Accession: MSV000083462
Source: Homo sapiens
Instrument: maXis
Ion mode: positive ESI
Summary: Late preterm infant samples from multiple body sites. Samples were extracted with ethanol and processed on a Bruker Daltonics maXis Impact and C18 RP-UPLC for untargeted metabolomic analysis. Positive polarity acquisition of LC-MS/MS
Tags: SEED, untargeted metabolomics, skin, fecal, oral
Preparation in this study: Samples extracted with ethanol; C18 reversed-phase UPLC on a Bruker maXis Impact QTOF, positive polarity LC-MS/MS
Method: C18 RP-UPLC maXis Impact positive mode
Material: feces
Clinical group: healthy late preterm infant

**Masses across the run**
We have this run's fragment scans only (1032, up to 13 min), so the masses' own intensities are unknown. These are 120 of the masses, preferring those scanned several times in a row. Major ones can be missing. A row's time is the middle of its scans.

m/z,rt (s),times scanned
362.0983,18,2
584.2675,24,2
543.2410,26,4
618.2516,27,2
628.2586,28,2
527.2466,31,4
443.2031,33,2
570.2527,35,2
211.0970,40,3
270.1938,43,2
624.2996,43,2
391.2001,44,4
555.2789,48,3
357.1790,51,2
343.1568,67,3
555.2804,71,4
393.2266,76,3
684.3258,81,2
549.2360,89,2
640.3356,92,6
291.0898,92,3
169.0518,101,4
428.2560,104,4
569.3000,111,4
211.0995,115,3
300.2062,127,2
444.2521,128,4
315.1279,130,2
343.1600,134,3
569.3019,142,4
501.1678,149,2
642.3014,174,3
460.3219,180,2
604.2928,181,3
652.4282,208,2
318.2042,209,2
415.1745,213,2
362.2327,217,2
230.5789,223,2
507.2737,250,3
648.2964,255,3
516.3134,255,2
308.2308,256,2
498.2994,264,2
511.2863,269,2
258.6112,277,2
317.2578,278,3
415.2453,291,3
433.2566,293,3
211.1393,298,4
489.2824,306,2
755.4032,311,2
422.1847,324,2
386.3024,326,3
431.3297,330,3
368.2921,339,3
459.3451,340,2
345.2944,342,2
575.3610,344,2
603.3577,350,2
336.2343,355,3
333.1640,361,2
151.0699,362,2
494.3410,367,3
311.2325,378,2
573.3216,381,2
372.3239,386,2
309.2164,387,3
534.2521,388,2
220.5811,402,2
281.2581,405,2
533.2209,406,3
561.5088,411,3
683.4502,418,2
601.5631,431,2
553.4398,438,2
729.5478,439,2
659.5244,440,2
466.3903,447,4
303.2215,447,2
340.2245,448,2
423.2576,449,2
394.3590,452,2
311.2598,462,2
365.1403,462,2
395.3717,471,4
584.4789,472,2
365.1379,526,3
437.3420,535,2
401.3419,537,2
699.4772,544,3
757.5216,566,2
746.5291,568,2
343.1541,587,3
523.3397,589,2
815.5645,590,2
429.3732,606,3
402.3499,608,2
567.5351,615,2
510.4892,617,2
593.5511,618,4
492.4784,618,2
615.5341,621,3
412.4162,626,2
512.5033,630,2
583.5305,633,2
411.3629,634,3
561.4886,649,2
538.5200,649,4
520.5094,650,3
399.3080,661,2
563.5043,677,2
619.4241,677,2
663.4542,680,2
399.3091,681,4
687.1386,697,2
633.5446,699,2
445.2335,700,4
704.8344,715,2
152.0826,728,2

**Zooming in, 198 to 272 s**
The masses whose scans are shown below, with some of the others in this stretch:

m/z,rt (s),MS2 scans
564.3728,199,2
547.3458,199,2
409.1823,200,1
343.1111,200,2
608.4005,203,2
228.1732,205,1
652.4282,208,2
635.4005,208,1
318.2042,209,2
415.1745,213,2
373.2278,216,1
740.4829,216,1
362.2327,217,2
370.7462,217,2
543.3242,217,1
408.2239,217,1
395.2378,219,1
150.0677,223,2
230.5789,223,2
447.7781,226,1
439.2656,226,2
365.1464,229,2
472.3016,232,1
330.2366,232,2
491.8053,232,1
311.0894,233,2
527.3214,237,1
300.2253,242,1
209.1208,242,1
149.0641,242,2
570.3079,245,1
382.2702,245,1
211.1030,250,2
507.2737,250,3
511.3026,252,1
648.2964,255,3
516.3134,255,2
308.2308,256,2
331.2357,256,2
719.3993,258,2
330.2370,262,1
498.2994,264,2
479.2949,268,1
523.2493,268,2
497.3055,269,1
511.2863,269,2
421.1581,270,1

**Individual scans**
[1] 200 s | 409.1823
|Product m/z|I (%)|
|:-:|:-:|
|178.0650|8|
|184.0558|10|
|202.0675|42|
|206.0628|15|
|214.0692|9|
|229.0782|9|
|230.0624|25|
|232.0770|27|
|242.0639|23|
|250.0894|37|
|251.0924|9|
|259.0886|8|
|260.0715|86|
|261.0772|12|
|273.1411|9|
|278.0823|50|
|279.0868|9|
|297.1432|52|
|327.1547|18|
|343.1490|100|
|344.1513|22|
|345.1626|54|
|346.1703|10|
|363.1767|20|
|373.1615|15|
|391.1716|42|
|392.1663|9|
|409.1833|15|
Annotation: Neutral losses: H2O to 391.1716, 2 H2O to 373.1615, CH2O2 to 363.1767.

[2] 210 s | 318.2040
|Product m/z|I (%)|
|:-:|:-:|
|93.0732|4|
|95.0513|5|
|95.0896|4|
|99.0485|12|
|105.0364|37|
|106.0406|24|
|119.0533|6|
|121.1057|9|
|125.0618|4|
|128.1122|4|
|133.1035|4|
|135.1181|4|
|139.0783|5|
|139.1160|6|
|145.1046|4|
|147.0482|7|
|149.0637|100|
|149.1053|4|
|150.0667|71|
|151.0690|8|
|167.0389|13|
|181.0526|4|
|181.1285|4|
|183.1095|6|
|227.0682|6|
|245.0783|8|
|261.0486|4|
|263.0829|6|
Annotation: Composition C19H28NO3+; not identified further. Much of the strong signal is not assigned to this ion.

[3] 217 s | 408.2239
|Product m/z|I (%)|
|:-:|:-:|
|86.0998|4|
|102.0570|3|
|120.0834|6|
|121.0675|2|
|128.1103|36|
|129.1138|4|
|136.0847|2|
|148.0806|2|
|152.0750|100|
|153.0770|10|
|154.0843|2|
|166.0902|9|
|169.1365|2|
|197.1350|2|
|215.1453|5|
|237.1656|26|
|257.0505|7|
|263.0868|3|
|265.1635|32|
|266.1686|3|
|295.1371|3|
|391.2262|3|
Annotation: Ion formula probably C22H34NO4S+. A better scan would help confirm this.
Assigned peaks: 120.0834 C5H14NS+ | 152.0750 C5H14NO2S+ | 166.0902 C6H16NO2S+ | 265.1635 C16H25OS+

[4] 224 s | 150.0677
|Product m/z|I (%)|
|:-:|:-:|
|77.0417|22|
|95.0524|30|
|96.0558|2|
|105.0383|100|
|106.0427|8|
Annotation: Ion formula probably C7H8N3O+. A better scan would help confirm this. Much of the strong signal is not assigned to this ion.

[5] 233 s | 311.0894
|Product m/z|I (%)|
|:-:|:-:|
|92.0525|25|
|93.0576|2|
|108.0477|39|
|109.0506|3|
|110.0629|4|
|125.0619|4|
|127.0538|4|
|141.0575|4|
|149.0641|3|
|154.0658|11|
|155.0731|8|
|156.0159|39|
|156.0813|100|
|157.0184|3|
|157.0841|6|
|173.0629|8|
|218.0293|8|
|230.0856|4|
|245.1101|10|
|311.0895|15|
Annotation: Candidate ion formulas, none certain: C14H19N2O2S2+ 0.29.

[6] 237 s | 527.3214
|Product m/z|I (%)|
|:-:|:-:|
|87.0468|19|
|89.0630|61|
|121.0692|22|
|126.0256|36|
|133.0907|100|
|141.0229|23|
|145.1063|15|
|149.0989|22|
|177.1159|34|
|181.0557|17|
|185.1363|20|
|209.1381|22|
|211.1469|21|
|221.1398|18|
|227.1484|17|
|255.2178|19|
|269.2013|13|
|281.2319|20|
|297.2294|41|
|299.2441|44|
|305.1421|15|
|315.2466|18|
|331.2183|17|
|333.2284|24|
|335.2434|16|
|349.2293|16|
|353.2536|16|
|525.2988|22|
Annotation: No annotation.

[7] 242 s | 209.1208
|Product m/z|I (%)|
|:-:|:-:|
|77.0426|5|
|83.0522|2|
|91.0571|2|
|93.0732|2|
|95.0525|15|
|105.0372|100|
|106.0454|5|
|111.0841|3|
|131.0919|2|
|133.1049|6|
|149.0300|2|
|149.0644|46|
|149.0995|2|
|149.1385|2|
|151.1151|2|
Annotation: Candidate ion formulas, none certain: C9H21O3S+ 0.58. If right, neutral C9H20O3S, [M+H]+. Assuming C9H21O3S+: assigned ions: 149.0644 C6H13O2S+, 133.1049 C7H17S+, 105.0372 C4H9OS+, 77.0426 C3H9S+.

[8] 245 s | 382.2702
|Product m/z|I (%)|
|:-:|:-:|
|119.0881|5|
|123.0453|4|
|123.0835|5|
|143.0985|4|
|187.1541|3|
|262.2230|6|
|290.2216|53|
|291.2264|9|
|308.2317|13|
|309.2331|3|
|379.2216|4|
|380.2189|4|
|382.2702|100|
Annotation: Candidate ion formulas, none certain: C20H36N3O4+ 0.30.

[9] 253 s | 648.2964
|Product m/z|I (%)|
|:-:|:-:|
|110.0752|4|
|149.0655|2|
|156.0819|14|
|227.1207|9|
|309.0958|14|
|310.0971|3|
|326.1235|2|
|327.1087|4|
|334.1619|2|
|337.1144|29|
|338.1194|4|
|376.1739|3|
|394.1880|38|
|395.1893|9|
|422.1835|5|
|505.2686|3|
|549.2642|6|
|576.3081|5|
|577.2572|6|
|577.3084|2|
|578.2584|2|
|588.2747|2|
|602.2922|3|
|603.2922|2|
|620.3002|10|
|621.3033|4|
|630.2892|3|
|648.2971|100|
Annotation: Neutral losses: CO to 620.3002. Candidate ion formulas, none certain: C28H46N3O14+ 0.15.

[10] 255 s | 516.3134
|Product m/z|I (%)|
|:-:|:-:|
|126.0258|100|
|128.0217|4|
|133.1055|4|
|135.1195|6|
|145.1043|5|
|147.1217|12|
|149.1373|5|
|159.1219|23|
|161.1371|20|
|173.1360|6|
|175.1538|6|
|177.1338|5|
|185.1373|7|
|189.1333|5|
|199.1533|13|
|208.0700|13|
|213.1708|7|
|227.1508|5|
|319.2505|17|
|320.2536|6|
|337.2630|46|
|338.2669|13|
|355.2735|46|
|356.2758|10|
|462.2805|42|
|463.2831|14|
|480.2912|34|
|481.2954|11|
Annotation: Neutral losses: 2 H2O to 480.2912, 3 H2O to 462.2805.

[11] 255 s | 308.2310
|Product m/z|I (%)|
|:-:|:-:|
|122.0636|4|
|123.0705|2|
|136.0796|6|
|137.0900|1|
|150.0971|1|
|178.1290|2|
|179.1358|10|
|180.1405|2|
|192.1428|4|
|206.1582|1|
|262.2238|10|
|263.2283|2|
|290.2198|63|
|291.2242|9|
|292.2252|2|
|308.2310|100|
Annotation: Neutral losses: H2O to 290.2198, CH2O2 to 262.2238.

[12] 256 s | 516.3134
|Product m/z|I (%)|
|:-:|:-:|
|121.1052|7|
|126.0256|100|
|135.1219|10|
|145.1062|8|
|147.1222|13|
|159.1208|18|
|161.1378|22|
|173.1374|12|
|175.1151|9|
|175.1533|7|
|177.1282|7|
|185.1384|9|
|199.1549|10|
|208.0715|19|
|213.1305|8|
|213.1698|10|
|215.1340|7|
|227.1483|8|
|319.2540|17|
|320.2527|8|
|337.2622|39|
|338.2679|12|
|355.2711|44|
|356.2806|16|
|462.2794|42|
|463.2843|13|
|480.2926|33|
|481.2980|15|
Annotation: Ion formula probably C26H47NO7P+. A better scan would help confirm this.
Assigned peaks: 177.1282 C12H17O+ | 208.0715 C7H15NO4P+ | 356.2806 C20H38NO4+ | 462.2794 C26H41NO4P+ | 480.2926 C26H43NO5P+
Structure candidates for C26H46NO7P [M+H]+, most likely first: N-(2-phosphonoethyl)cholamide, CC(CCC(=O)NCCP(=O)(O)O)C1CCC2C3C(O)CC4CC(O)CCC4(C)C3CC(O)C12C (0.27) | CCP(=O)(O)ONC(=O)CCC(C)C1CCC2C3C(O)CC4CC(O)CCC4(C)C3CC(O)C12C (0.09) | none of these (0.64)

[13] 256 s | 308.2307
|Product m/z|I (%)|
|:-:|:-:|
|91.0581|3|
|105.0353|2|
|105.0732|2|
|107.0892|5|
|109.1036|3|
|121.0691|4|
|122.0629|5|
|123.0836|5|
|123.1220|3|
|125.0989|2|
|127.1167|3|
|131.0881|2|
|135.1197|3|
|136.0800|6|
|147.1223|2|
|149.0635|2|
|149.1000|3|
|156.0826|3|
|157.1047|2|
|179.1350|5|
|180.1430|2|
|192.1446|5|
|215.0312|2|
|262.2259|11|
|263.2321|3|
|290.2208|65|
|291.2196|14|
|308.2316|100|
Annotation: Neutral losses: H2O to 290.2208, CH2O2 to 262.2259. Candidate ion formulas, none certain: C17H30N3O2+ 0.25.

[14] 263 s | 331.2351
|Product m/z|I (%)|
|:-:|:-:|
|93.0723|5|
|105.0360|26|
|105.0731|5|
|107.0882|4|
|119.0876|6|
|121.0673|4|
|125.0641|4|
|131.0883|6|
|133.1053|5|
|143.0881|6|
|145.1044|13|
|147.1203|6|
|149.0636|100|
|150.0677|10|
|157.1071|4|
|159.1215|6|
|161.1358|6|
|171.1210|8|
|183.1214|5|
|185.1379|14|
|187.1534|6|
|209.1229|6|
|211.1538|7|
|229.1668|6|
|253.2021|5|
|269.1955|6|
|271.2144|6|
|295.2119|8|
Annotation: Ion formula probably C17H32NO5+. The selected precursor is its M+1 isotope peak.

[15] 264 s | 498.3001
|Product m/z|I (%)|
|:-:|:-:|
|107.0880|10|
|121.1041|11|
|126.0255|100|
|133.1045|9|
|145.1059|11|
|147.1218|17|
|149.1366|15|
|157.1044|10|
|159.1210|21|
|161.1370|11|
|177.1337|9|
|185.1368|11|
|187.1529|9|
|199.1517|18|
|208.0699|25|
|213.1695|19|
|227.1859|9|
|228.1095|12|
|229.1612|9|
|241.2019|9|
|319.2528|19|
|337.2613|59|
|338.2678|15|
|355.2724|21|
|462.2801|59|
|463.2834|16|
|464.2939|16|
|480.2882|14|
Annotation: Neutral losses: H2O to 480.2882, 2 H2O to 462.2801. Candidate ion formulas, none certain: C25H44N3O5S+ 0.20.

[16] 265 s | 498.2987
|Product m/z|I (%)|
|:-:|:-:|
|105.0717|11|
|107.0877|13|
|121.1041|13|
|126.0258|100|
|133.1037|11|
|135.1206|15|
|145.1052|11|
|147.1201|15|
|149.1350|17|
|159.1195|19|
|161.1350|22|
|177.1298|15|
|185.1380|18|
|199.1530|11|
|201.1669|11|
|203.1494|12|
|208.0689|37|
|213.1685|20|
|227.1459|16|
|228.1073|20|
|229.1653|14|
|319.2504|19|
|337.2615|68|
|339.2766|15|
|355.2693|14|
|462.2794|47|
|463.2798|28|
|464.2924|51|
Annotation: Ion formula probably C27H45O6S+. The selected precursor is its M+1 isotope peak.

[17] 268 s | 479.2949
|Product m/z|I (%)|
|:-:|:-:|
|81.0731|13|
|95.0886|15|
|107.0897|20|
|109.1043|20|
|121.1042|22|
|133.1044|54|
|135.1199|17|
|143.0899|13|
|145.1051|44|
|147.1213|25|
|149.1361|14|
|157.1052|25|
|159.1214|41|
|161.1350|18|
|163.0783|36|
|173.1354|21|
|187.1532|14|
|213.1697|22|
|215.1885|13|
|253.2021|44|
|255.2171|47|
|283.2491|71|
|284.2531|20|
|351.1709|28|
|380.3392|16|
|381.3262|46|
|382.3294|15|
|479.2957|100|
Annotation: Candidate ion formulas, none certain: C26H43N2O4S+ 0.19.

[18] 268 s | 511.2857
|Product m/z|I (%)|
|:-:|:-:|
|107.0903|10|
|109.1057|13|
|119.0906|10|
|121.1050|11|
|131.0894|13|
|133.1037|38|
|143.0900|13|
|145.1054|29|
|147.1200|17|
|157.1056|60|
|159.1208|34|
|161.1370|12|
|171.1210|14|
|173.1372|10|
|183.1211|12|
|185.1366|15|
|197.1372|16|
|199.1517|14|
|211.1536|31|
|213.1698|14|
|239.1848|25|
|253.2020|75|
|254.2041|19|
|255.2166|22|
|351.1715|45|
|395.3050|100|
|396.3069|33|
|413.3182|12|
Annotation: Candidate ion formulas, none certain: C26H43N2O6S+ 0.22.

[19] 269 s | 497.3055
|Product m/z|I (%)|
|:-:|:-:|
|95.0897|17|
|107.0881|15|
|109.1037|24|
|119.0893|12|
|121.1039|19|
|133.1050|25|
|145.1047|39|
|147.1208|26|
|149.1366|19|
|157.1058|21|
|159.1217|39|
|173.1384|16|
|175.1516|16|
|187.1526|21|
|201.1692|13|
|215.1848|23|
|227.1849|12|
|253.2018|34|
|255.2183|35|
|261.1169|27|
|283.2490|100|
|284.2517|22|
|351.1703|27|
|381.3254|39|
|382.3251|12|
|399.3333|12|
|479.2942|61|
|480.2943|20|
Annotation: Neutral losses: H2O to 479.2942, H3PO4 to 399.3333.

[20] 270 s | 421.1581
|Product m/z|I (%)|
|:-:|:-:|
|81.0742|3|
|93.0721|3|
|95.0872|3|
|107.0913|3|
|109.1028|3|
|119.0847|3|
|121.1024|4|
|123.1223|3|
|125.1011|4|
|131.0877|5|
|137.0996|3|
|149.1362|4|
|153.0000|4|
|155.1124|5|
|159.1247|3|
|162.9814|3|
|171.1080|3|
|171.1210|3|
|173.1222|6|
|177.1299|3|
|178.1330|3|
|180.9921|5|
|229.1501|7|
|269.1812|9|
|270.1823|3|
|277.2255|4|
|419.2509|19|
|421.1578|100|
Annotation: Low-mass fragments fit 121.1024 C9H13+, 109.1028 C8H13+, 95.0872 C7H11+.

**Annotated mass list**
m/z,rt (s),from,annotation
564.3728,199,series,"likely an ethoxylated polymer, one of a series 44.026 Da apart in neutral mass"
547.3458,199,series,"likely an ethoxylated polymer, one of a series 44.026 Da apart in neutral mass"
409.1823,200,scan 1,unlabelled
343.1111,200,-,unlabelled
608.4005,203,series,"likely an ethoxylated polymer, one of a series 44.026 Da apart in neutral mass"
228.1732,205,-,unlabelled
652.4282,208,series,"likely an ethoxylated polymer, one of a series 44.026 Da apart in neutral mass"
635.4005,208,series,"likely an ethoxylated polymer, one of a series 44.026 Da apart in neutral mass"
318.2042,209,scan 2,probably C19H28NO3+ (the spectrum may be mixed)
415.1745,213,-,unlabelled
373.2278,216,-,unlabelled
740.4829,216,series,"likely an ethoxylated polymer, one of a series 44.026 Da apart in neutral mass"
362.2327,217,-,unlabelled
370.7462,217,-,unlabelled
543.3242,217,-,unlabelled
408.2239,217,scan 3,tentatively C22H34NO4S+
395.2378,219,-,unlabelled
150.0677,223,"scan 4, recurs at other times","tentatively C7H8N3O+ (the spectrum may be mixed) (perhaps background, or a peak's tail)"
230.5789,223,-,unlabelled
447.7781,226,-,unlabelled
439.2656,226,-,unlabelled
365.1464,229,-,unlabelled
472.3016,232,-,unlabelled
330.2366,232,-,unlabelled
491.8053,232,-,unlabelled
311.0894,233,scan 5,unlabelled
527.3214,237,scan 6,unlabelled
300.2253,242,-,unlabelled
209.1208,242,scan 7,unlabelled
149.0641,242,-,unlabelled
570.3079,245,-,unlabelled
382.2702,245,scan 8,unlabelled
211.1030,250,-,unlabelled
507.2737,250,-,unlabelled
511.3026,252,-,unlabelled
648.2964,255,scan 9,unlabelled
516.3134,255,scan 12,tentatively C26H47NO7P+
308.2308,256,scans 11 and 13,unlabelled
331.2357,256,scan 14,perhaps an isotope peak of C17H32NO5+
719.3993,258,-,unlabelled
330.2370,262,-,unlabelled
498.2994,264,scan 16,perhaps an isotope peak of C27H45O6S+
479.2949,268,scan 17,unlabelled
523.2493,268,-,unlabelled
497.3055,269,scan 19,unlabelled
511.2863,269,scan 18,unlabelled
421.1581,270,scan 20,unlabelled